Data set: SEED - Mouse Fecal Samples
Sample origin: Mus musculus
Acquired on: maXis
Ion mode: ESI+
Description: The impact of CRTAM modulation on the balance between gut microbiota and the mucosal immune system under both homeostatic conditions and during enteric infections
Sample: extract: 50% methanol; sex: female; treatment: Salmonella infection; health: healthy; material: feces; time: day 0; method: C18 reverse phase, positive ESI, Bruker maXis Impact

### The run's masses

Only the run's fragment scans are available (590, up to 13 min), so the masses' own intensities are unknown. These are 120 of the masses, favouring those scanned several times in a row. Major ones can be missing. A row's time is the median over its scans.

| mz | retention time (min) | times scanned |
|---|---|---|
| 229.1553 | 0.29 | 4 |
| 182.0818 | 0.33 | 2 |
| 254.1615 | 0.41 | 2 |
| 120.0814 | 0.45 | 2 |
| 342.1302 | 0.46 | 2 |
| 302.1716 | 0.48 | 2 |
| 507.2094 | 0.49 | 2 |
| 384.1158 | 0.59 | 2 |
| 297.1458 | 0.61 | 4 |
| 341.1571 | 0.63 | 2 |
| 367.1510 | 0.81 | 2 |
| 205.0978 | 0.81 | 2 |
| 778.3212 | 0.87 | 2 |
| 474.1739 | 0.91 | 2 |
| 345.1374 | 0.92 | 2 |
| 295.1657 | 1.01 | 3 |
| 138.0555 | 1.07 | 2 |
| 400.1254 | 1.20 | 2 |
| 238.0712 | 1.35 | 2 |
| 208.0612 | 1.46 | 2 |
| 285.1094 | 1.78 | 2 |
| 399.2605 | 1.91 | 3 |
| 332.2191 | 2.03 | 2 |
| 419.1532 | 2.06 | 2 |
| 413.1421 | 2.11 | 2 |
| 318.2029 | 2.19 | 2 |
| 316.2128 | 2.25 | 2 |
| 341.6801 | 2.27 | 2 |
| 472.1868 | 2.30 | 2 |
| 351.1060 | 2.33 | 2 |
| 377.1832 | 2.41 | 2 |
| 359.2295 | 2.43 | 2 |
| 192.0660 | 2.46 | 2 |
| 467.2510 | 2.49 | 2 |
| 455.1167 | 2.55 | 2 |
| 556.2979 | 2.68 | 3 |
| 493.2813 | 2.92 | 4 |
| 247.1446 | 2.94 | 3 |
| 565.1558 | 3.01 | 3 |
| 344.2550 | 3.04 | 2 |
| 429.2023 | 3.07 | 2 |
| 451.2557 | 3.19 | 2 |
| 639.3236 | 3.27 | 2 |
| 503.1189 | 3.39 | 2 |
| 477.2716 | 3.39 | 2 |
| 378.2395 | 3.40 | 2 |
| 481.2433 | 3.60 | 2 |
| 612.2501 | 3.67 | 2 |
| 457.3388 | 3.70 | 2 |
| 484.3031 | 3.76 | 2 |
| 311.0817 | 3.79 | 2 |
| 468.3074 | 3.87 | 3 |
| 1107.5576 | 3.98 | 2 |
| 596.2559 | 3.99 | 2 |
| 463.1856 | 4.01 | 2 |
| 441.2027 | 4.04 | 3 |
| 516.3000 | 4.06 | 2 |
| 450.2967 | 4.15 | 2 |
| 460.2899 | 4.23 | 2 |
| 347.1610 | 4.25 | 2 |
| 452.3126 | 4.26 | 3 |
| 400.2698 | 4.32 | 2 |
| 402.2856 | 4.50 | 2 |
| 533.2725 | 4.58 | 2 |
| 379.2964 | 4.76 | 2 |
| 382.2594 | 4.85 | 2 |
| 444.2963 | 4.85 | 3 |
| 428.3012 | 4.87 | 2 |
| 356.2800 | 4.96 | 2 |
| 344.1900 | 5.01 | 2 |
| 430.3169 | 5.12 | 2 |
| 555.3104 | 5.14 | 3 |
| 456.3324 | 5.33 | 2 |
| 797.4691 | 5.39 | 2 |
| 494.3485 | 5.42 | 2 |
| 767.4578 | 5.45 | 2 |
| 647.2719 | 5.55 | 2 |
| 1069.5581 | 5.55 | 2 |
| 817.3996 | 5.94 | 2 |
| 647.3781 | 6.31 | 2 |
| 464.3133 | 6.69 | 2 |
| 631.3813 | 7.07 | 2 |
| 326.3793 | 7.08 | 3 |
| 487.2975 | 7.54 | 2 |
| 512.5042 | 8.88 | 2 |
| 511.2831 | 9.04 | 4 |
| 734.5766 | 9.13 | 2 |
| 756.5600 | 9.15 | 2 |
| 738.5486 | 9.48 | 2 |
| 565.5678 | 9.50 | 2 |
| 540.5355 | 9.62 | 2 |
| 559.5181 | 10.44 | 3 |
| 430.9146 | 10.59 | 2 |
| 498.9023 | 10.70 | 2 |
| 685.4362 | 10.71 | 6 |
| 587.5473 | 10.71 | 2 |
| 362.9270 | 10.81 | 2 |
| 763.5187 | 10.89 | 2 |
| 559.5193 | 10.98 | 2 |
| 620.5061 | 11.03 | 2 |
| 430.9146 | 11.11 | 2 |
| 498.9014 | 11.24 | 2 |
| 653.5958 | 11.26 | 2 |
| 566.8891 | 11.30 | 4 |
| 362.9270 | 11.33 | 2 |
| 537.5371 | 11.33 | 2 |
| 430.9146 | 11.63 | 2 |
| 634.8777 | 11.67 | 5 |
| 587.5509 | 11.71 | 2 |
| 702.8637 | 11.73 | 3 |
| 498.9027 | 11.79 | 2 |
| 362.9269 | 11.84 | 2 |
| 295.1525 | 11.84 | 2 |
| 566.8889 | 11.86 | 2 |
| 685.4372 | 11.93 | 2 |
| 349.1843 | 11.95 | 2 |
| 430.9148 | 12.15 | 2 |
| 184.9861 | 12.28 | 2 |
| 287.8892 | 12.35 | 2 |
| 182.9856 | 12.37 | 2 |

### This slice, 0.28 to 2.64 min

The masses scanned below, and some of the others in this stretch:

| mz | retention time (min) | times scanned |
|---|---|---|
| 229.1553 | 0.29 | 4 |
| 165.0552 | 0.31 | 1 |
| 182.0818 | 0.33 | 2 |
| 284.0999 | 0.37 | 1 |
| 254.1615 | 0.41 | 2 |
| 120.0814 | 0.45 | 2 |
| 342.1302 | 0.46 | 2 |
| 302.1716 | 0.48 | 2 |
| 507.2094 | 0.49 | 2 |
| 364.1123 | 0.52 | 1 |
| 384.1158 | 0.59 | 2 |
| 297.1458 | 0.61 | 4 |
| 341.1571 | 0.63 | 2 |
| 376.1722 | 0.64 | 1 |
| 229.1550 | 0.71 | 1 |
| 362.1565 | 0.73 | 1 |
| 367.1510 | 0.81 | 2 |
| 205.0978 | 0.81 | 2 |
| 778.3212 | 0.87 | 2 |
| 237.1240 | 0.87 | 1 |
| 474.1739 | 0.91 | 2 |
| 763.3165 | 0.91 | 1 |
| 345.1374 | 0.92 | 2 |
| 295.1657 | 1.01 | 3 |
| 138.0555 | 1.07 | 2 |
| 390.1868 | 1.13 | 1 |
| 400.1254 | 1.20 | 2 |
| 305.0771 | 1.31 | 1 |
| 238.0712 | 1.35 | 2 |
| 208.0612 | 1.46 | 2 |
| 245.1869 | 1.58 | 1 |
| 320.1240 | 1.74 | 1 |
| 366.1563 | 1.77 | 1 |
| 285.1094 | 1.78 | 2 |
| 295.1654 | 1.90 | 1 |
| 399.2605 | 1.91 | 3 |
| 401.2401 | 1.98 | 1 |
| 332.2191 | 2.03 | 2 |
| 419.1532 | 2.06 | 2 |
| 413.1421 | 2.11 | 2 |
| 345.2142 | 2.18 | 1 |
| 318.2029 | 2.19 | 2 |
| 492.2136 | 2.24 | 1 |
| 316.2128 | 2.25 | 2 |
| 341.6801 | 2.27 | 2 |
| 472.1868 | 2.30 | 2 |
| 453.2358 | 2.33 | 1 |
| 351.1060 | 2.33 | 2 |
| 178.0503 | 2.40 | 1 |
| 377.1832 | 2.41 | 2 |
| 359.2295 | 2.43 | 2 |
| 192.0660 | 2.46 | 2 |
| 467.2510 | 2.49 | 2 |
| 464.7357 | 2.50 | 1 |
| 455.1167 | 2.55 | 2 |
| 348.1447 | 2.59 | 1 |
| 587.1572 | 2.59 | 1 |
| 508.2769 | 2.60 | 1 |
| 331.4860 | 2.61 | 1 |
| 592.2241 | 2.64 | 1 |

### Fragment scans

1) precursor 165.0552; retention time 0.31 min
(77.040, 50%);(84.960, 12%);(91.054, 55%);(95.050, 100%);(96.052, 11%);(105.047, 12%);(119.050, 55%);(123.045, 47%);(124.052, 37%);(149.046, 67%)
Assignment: Best ion formula, uncertain: C9H9O3+.
Fragment ions:
- 91.054 = C7H7+ (loss of C2H2O3)
- 95.050 = C6H7O+ (loss of C3H2O2)
- 119.050 = C8H7O+ (loss of CH2O2)
- 123.045 = C7H7O2+ (loss of C2H2O)
- 124.052 = C7H8O2+•

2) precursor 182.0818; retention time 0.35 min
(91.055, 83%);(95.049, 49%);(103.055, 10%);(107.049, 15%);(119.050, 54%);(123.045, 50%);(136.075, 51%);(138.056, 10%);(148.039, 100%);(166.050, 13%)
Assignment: [M+H]+ of C9H11NO3, probably Tyrosine, NC(Cc1ccc(O)cc1)C(=O)O. Class: Carboxylic acids and derivatives.
Candidates for C9H11NO3 [M+H]+, with the chance of each:
- Tyrosine, NC(Cc1ccc(O)cc1)C(=O)O, p=0.73
- something else, p=0.27
Fragment ions:
- 91.055 = C7H7+ benzyl/tropylium
- 95.049 = C6H7O+ (loss of C3H5NO2)
- 103.055 = C8H7+ (loss of CH5NO3)
- 107.049 = C7H7O+ hydroxybenzyl
- 119.050 = C8H7O+ (loss of CH5NO2)
- 123.045 = C7H7O2+ (loss of C2H5NO)
- 136.075 = C8H10NO+ tyrosine immonium
- 138.056 = C7H8NO2+ (loss of C2H4O)
- 148.039 = C8H6NO2+
- 166.050 = C8H8NO3+ (loss of CH4)

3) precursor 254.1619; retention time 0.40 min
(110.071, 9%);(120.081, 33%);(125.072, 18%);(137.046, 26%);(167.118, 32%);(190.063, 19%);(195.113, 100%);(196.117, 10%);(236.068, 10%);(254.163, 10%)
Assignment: Tentatively Verpacamide A, NC(N)=NCCCC1NC(=O)C2CCCN2C1=O or a related isomer (C11H19N5O2, [M+H]+).
Fragment ions:
- 110.071 = C5H8N3+
- 120.081 = C8H10N+
- 125.072 = C6H9N2O+
- 137.046 = C5H5N4O+
- 167.118 = C9H15N2O+ (loss of C2H5N3O)
- 195.113 = C10H15N2O2+ (loss of CH5N3)
- 254.163 = C11H20N5O2+ precursor

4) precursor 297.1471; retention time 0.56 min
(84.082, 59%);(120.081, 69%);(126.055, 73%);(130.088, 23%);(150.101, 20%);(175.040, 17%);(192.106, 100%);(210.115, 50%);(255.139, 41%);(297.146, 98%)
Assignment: Fragments with one fitting formula: 120.081 C8H10N+, 84.082 C5H10N+. Commonly read as 120.081 (phenylalanine immonium), 84.082 (lysine or pipecolate immonium), though other structures fit.

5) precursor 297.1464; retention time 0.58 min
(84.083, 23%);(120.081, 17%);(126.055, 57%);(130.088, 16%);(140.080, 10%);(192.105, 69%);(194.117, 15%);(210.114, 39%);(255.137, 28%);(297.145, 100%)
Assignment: The ion is C14H21N2O5+. A better scan would help confirm this.

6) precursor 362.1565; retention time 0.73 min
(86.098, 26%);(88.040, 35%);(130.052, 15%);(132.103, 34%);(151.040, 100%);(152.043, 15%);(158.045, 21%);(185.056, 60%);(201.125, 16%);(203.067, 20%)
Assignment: Likely formula C14H23N3O8 ([M+H]+, ion C14H24N3O8+). Class: Polypeptides.
Candidates for C14H23N3O8 [M+H]+, with the chance of each:
- Asp-Asp-Ile, CCC(C)C(NC(=O)C(CC(=O)O)NC(=O)C(N)CC(=O)O)C(=O)O, p=0.16
- Asp-Asp-Leu, CC(C)CC(NC(=O)C(CC(=O)O)NC(=O)C(N)CC(=O)O)C(=O)O, p=0.11
- something else, p=0.73
Fragment ions:
- 86.098 = C5H12N+
- 88.040 = C3H6NO2+
- 132.103 = C6H14NO2+
- 151.040 = C8H7O3+
- 158.045 = C6H8NO4+
- 185.056 = C7H9N2O4+
- 201.125 = C9H17N2O3+
- 203.067 = C7H11N2O5+

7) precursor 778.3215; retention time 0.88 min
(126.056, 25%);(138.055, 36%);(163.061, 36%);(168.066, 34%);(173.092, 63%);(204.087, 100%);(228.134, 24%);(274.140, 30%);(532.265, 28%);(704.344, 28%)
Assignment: Fragments with one fitting formula: 173.092 C7H13N2O3+, 126.056 C6H8NO2+.

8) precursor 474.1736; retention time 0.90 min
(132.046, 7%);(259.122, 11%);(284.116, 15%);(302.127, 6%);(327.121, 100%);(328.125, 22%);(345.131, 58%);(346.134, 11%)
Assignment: [M+H]+ of C20H23N7O7, probably Folinic acid, Nc1nc(=O)c2c([nH]1)NCC(CNc1ccc(C(=O)NC(CCC(=O)O)C(=O)O)cc1)N2C=O.
Candidates for C20H23N7O7 [M+H]+, with the chance of each:
- Folinic acid, Nc1nc(=O)c2c([nH]1)NCC(CNc1ccc(C(=O)NC(CCC(=O)O)C(=O)O)cc1)N2C=O, p=0.74
- CN1C(=O)c2nc(N)nc(=O)n2CC1CNc1ccc(C(=O)NC(CCC(=O)O)C(=O)O)cc1, p=0.05
- 10-Formyltetrahydrofolate, Nc1nc2c(c(=O)[nH]1)NC(CN(C=O)c1ccc(C(=O)NC(CCC(=O)O)C(=O)O)cc1)CN2, p=0.03
- something else, p=0.18
Fragment ions:
- 132.046 = C8H6NO+
- 259.122 = C15H17NO3+•
- 302.127 = C14H16N5O3+
- 345.131 = C15H17N6O4+

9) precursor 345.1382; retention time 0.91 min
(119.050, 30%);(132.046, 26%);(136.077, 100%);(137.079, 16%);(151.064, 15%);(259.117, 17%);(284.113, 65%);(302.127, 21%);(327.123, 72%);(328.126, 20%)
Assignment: Fragments with one fitting formula: 136.077 C8H10NO+. Commonly read as 136.077 (tyrosine immonium), though other structures fit.

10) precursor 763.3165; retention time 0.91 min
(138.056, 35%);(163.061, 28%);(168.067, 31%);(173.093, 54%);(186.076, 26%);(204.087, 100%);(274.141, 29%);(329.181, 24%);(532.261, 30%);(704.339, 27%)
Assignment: Fragments with one fitting formula: 173.093 C7H13N2O3+, 168.067 C8H10NO3+, 138.056 C7H8NO2+.

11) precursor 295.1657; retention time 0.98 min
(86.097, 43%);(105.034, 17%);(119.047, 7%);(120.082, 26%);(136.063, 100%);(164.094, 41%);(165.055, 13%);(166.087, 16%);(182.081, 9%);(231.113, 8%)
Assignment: The ion is C15H23N2O4+.
Fragment ions:
- 86.097 = C5H12N+
- 105.034 = C7H5O+
- 120.082 = C8H10N+
- 164.094 = C9H12N2O+•
- 165.055 = C9H9O3+
- 166.087 = C9H12NO2+

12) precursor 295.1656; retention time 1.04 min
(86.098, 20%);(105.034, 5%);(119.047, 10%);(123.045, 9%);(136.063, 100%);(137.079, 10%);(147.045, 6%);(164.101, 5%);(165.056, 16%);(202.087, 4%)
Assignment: Tentatively H-Leu-Tyr-OH, CC(C)CC(N)C(=O)NC(Cc1ccc(O)cc1)C(=O)O or a related isomer (C15H22N2O4, [M+H]+).
Candidates for C15H22N2O4 [M+H]+, with the chance of each:
- H-Leu-Tyr-OH, CC(C)CC(N)C(=O)NC(Cc1ccc(O)cc1)C(=O)O, p=0.10
- Ile-Tyr, CCC(C)C(N)C(=O)NC(Cc1ccc(O)cc1)C(=O)O, p=0.04
- something else, p=0.86
Fragment ions:
- 86.098 = C5H12N+
- 105.034 = C7H5O+
- 123.045 = C7H7O2+
- 136.063 = C7H8N2O+•
- 147.045 = C9H7O2+
- 165.056 = C9H9O3+
- 202.087 = C12H12NO2+

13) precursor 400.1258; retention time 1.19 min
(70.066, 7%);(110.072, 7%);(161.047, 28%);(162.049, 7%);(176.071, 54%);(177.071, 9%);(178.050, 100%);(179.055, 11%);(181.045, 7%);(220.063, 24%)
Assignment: Losses from the precursor: C6H12O6 to 220.063. Fragments with one fitting formula: 70.066 C4H8N+.

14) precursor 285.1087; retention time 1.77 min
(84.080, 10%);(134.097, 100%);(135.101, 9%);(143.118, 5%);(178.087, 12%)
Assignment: Candidate ion formulas, none certain: C12H17N2O6+, score 0.89. Top candidate: [M+H]+ of C12H16N2O6. Under C12H17N2O6+: fragment formulas: 178.087 C10H12NO2+, 134.097 C9H12N+, 84.080 C5H10N+.

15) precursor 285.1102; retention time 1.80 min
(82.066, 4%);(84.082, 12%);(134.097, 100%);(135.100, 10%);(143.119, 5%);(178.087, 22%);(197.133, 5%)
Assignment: Fragments with one fitting formula: 134.097 C9H12N+.

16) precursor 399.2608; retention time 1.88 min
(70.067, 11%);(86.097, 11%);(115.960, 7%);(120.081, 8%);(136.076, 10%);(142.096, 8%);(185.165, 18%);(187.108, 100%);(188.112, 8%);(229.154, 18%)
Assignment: Likely formula C19H34N4O5 ([M+H]+, ion C19H35N4O5+). A better scan would help confirm this.
Candidates for C19H34N4O5 [M+H]+, with the chance of each:
- CCC(C)C(NC(=O)C(N)C(C)C)C(=O)N1CCCC1C(=O)NC(C)C(=O)O (in silico), p=0.05
- CC(C)CC(N)C(=O)NC(C(=O)N1CCCC1C(=O)NC(C)C(=O)O)C(C)C (in silico), p=0.04
- CCC(C)C(N)C(=O)NC(C(=O)N1CCCC1C(=O)NC(C)C(=O)O)C(C)C (in silico), p=0.03
- something else, p=0.88
Fragment ions:
- 86.097 = C5H12N+
- 120.081 = C8H10N+
- 136.076 = C8H10NO+
- 185.165 = C10H21N2O+
- 187.108 = C8H15N2O3+

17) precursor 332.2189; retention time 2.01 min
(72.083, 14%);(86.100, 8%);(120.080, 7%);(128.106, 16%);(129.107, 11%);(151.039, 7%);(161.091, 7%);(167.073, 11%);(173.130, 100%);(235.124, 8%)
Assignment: Likely formula C15H29N3O5 ([M+H]+, ion C15H30N3O5+). Class: Carboxylic acids and derivatives. A better scan would help confirm this.
Fragment ions:
- 120.080 = C8H10N+
- 151.039 = C8H7O3+
- 167.073 = C12H9N+•
- 173.130 = C8H17N2O2+

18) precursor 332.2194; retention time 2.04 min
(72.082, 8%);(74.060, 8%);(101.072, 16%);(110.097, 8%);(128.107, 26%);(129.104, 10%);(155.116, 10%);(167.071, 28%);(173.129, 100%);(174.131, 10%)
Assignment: Likely formula C15H29N3O5 ([M+H]+, ion C15H30N3O5+).
Candidates for C15H29N3O5 [M+H]+, with the chance of each:
- Thr-Val-Leu, CC(C)CC(NC(=O)C(NC(=O)C(N)C(C)O)C(C)C)C(=O)O, p=0.21
- Thr-Val-Ile, CCC(C)C(NC(=O)C(NC(=O)C(N)C(C)O)C(C)C)C(=O)O, p=0.09
- something else, p=0.70
Fragment ions:
- 72.082 = C4H10N+
- 74.060 = C3H8NO+
- 101.072 = C4H9N2O+
- 110.097 = C7H12N+
- 128.107 = C7H14NO+
- 129.104 = C6H13N2O+
- 167.071 = C9H11O3+
- 173.129 = C8H17N2O2+

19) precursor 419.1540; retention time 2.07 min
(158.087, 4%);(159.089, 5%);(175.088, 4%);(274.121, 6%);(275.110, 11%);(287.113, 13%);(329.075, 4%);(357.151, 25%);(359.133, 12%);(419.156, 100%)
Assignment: The ion is C16H28NaO11+. A better scan would help confirm this.

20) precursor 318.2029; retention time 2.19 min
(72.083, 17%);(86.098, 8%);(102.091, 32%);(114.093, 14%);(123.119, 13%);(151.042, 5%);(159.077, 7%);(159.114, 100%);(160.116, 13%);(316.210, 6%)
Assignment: Likely formula C14H27N3O5 ([M+H]+, ion C14H28N3O5+). A better scan would help confirm this.
Candidates for C14H27N3O5 [M+H]+, with the chance of each:
- Ser-Val-Leu, CC(C)CC(NC(=O)C(NC(=O)C(N)CO)C(C)C)C(=O)O, p=0.27
- Ser-Val-Ile, CCC(C)C(NC(=O)C(NC(=O)C(N)CO)C(C)C)C(=O)O, p=0.09
- Val-Ser-Leu, CC(C)CC(NC(=O)C(CO)NC(=O)C(N)C(C)C)C(=O)O, p=0.03
- something else, p=0.61
Fragment ions:
- 86.098 = C5H12N+
- 102.091 = C5H12NO+
- 159.077 = C6H11N2O3+
- 159.114 = C7H15N2O2+

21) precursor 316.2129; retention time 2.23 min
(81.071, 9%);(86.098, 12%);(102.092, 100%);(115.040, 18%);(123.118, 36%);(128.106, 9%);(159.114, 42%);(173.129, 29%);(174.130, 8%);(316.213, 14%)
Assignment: Likely formula C16H29NO5 ([M+H]+, ion C16H30NO5+). A better scan would help confirm this.
Candidates for C16H29NO5 [M+H]+, with the chance of each:
- COC(=O)CCC(=O)OCCN1C(C)(C)CC(O)CC1(C)C, p=0.09
- CC1(C)CC(OC(=O)CCCC(=O)O)CC(C)(C)N1CCO (in silico), p=0.03
- something else, p=0.88
Fragment ions:
- 81.071 = C6H9+
- 102.092 = C5H12NO+
- 115.040 = C5H7O3+
- 123.118 = C9H15+
- 316.213 = C16H30NO5+ precursor

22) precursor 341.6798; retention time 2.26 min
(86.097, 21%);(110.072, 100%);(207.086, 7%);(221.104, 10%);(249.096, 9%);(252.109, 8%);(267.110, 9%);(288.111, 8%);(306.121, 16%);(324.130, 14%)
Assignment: Fragments with one fitting formula: 110.072 C5H8N3+, 86.097 C5H12N+. Commonly read as 110.072 (histidine immonium), 86.097 (leucine or isoleucine immonium), though other structures fit.

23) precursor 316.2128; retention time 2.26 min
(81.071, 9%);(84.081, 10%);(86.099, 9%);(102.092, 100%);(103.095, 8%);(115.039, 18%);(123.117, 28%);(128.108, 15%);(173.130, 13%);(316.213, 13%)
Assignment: Likely formula C16H29NO5 ([M+H]+, ion C16H30NO5+). Class: Fatty Acyls.
Candidates for C16H29NO5 [M+H]+, with the chance of each:
- COC(=O)CCC(=O)OCCN1C(C)(C)CC(O)CC1(C)C, p=0.11
- CC1(C)CC(OC(=O)CCCC(=O)O)CC(C)(C)N1CCO (in silico), p=0.03
- COC(=O)CCC(=O)OC1CC(C)(C)N(CCO)C(C)(C)C1 (in silico), p=0.03
- something else, p=0.83
Fragment ions:
- 81.071 = C6H9+
- 84.081 = C5H10N+
- 102.092 = C5H12NO+
- 115.039 = C5H7O3+
- 123.117 = C9H15+
- 128.108 = C7H14NO+
- 316.213 = C16H30NO5+ precursor

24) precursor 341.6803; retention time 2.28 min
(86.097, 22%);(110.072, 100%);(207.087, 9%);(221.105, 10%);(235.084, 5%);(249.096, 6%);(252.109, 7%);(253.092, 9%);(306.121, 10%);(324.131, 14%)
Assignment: Fragments with one fitting formula: 110.072 C5H8N3+, 86.097 C5H12N+. Commonly read as 110.072 (histidine immonium), 86.097 (leucine or isoleucine immonium), though other structures fit.

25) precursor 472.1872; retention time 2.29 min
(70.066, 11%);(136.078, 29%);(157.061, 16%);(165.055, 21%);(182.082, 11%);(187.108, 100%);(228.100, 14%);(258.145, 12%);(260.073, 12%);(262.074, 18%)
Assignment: Fragments with one fitting formula: 157.061 C6H9N2O3+, 70.066 C4H8N+.

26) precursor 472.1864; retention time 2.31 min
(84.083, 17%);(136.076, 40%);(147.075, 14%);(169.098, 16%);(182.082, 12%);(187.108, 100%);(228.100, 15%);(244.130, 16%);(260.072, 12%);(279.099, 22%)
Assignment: No annotation.

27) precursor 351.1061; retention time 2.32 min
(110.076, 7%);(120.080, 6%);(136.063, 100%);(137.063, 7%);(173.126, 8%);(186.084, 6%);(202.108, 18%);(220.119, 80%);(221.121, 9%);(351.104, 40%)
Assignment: No annotation.

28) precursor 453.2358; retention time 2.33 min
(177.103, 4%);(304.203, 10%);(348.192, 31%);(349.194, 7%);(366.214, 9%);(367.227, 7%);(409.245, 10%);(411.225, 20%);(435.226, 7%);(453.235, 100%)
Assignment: Best ion formula, uncertain: C21H33N4O7+. A better scan would help confirm this.
Fragment ions:
- 177.103 = C10H13N2O+
- 304.203 = C17H26N3O2+
- 348.192 = C18H26N3O4+
- 409.245 = C20H33N4O5+ (loss of CO2)
- 411.225 = C19H31N4O6+ (loss of C2H2O)
- 435.226 = C21H31N4O6+ (loss of H2O)
- 453.235 = C21H33N4O7+ precursor

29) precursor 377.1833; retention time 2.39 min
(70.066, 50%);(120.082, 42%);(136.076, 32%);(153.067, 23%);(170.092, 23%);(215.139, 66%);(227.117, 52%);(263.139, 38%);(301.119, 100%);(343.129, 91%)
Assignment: Tentatively Asn-Pro-Phe, NC(=O)CC(N)C(=O)N1CCCC1C(=O)NC(Cc1ccccc1)C(=O)O or a related isomer (C18H24N4O5, [M+H]+).
Fragment ions:
- 70.066 = C4H8N+
- 120.082 = C8H10N+
- 136.076 = C8H10NO+
- 153.067 = C7H9N2O2+
- 215.139 = C10H19N2O3+
- 227.117 = C11H17NO4+•
- 301.119 = C16H17N2O4+ (loss of C2H8N2O)

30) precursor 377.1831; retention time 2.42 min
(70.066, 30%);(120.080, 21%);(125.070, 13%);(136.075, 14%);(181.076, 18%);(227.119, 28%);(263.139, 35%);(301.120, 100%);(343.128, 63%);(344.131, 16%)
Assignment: Tentatively Asn-Pro-Phe, NC(=O)CC(N)C(=O)N1CCCC1C(=O)NC(Cc1ccccc1)C(=O)O or a related isomer (C18H24N4O5, [M+H]+).
Fragment ions:
- 70.066 = C4H8N+
- 136.075 = C6H8N4+•
- 181.076 = C12H9N2+
- 227.119 = C14H15N2O+
- 263.139 = C14H19N2O3+
- 301.120 = C16H17N2O4+ (loss of C2H8N2O)

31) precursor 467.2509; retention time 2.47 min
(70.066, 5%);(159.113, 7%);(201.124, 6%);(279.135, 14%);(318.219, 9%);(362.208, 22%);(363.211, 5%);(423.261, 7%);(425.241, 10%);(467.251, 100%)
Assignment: Best ion formula, uncertain: C22H35N4O7+.
Fragment ions:
- 70.066 = C4H8N+
- 159.113 = C7H15N2O2+
- 201.124 = C9H17N2O3+
- 279.135 = C14H19N2O4+
- 318.219 = C18H28N3O2+
- 362.208 = C19H28N3O4+
- 423.261 = C21H35N4O5+ (loss of CO2)
- 425.241 = C20H33N4O6+ (loss of C2H2O)
- 467.251 = C22H35N4O7+ precursor

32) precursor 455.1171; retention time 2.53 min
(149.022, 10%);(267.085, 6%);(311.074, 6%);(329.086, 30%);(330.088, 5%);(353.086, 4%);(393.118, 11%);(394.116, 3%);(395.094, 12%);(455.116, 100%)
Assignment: Tentatively Licoagroside B, Cc1occc(=O)c1OC1OC(COC(=O)CC(C)(O)CC(=O)O)C(O)C(O)C1O or a related isomer (C18H24O12, [M+Na]+). Class: Saccharolipids.
Fragment ions:
- 149.022 = C6H6NaO3+
- 267.085 = C11H16NaO6+
- 311.074 = C12H16NaO8+
- 329.086 = C12H18NaO9+
- 353.086 = C14H18NaO9+
- 393.118 = C17H22NaO9+ (loss of CH2O3)
- 455.116 = C18H24NaO12+ precursor

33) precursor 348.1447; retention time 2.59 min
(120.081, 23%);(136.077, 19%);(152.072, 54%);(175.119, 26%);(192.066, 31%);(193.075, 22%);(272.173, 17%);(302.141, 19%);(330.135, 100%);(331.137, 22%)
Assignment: Likely formula C18H21NO6 ([M+H]+, ion C18H22NO6+).
Fragment ions:
- 120.081 = C8H10N+
- 136.077 = C8H10NO+
- 152.072 = C8H10NO2+
- 192.066 = C10H10NO3+
- 302.141 = C17H20NO4+ (loss of CH2O2)
- 330.135 = C18H20NO5+ (loss of H2O)

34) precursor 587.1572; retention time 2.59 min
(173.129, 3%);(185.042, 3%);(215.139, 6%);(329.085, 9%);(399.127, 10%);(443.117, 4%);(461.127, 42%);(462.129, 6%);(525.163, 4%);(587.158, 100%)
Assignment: Tentatively Cc1occc(=O)c1OC1OC(COC(=O)CC(C)(O)CC(=O)O)C(O)C(O)C1OC1OCC(O)(CO)C1O or a related isomer (C23H32O16, [M+Na]+). Class: Saccharolipids.
Fragment ions:
- 185.042 = C6H10NaO5+
- 329.085 = C12H18NaO9+
- 399.127 = C16H24NaO10+
- 443.117 = C17H24NaO12+
- 461.127 = C17H26NaO13+
- 587.158 = C23H32NaO16+ precursor

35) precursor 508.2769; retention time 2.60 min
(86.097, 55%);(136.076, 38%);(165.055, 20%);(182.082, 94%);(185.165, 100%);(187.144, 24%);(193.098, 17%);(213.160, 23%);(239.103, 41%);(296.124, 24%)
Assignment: Likely formula C24H37N5O7 ([M+H]+, ion C24H38N5O7+).
Candidates for C24H37N5O7 [M+H]+, with the chance of each:
- CC(C)CC(N)C(=O)NC(C(=O)NCC(=O)NCC(=O)NC(Cc1ccc(O)cc1)C(=O)O)C(C)C (in silico), p=0.08
- CCC(C)C(N)C(=O)NC(C(=O)NCC(=O)NCC(=O)NC(Cc1ccc(O)cc1)C(=O)O)C(C)C (in silico), p=0.03
- something else, p=0.89
Fragment ions:
- 86.097 = C5H12N+
- 136.076 = C8H10NO+
- 165.055 = C9H9O3+
- 182.082 = C9H12NO3+
- 185.165 = C10H21N2O+
- 187.144 = C9H19N2O2+
- 193.098 = C10H13N2O2+
- 213.160 = C11H21N2O2+
- 239.103 = C11H15N2O4+
- 296.124 = C13H18N3O5+

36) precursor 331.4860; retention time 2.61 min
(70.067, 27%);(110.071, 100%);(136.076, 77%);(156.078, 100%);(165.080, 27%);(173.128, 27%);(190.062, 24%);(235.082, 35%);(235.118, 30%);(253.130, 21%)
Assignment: Fragments with one fitting formula: 110.071 C5H8N3+. Commonly read as 110.071 (histidine immonium), though other structures fit.

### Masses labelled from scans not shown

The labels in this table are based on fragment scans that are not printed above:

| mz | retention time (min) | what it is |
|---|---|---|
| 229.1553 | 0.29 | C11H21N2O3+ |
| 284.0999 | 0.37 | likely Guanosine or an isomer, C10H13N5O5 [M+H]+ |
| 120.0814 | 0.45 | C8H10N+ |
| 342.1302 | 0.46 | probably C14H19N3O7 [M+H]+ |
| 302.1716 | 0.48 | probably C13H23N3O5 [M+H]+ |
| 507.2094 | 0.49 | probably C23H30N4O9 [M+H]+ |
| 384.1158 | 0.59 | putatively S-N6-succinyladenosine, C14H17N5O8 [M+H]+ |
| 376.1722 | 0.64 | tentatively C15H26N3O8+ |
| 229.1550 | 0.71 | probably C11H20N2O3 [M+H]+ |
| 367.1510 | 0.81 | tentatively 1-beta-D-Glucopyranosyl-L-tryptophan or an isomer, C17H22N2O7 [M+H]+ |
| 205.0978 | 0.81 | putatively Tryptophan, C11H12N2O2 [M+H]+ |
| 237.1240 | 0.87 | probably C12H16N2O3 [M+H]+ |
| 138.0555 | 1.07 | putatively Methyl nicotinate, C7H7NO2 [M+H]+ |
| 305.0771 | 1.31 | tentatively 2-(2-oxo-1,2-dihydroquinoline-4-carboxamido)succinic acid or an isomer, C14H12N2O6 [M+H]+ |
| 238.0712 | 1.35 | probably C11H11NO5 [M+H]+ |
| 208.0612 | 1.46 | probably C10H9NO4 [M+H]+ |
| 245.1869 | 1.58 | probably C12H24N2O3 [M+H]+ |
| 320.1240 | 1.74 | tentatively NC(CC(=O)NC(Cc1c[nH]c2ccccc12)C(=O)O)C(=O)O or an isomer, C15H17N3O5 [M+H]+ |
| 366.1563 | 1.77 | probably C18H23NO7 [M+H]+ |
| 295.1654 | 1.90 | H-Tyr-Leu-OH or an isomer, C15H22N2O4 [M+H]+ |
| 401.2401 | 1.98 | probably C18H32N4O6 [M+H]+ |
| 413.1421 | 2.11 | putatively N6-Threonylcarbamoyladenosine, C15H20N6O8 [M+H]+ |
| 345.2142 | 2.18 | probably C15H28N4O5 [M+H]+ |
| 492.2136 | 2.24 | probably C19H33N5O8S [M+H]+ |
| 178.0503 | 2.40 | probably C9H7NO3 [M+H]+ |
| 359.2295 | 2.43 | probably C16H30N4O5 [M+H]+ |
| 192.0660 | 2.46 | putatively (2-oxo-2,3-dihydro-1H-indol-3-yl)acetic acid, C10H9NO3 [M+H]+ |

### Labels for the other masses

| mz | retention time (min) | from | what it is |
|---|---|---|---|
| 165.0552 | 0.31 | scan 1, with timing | probably [M+H-NH3]+ of the molecule that gives 182.0818 (likely Tyrosine) |
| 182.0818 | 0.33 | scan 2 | likely Tyrosine, C9H11NO3 [M+H]+ |
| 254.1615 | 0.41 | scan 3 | tentatively Verpacamide A or an isomer, C11H19N5O2 [M+H]+ |
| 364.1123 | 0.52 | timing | probably [M+Na]+ of the molecule that gives 342.1302 (C14H19N3O7) |
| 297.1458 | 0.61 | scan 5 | probably C14H21N2O5+ |
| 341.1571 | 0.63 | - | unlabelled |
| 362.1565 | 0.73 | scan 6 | probably C14H23N3O8 [M+H]+ |
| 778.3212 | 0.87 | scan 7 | unlabelled |
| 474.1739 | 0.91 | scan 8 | likely Folinic acid, C20H23N7O7 [M+H]+ |
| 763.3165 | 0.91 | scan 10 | unlabelled |
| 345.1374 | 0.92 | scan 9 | unlabelled |
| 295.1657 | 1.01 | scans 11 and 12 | tentatively H-Leu-Tyr-OH or an isomer, C15H22N2O4 [M+H]+ |
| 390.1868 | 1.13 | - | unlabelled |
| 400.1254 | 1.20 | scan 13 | unlabelled |
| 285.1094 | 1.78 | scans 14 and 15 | unlabelled |
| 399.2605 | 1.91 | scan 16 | probably C19H34N4O5 [M+H]+ |
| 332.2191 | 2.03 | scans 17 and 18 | probably C15H29N3O5 [M+H]+ |
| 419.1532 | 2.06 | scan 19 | probably C16H28NaO11+ |
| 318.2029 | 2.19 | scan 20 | probably C14H27N3O5 [M+H]+ |
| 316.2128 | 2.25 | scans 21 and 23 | probably C16H29NO5 [M+H]+ |
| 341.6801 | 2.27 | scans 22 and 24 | unlabelled |
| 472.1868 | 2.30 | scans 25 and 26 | unlabelled |
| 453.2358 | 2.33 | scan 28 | tentatively C21H33N4O7+ |
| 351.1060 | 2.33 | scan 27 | unlabelled |
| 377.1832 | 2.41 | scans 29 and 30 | tentatively Asn-Pro-Phe or an isomer, C18H24N4O5 [M+H]+ |
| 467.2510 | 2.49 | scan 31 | tentatively C22H35N4O7+ |
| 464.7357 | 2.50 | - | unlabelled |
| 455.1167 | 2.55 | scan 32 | tentatively Licoagroside B or an isomer, C18H24O12 [M+Na]+ |
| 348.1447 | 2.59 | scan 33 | probably C18H21NO6 [M+H]+ |
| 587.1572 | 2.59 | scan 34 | tentatively Cc1occc(=O)c1OC1OC(COC(=O)CC(C)(O)CC(=O)O)C(O)C(O)C1OC1OCC(O)(CO)C1O or an isomer, C23H32O16 [M+Na]+ |
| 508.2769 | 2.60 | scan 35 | probably C24H37N5O7 [M+H]+ |
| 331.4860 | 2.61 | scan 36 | unlabelled |
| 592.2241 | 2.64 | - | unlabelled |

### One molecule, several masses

- At 0.33 min, 2 masses probably come from one molecule, likely Tyrosine (C9H11NO3): 182.0818 [M+H]+ and 165.0552 [M+H-NH3]+.
- At 0.46 min, 2 masses probably come from one molecule, C14H19N3O7: 342.1302 [M+H]+ and 364.1123 [M+Na]+.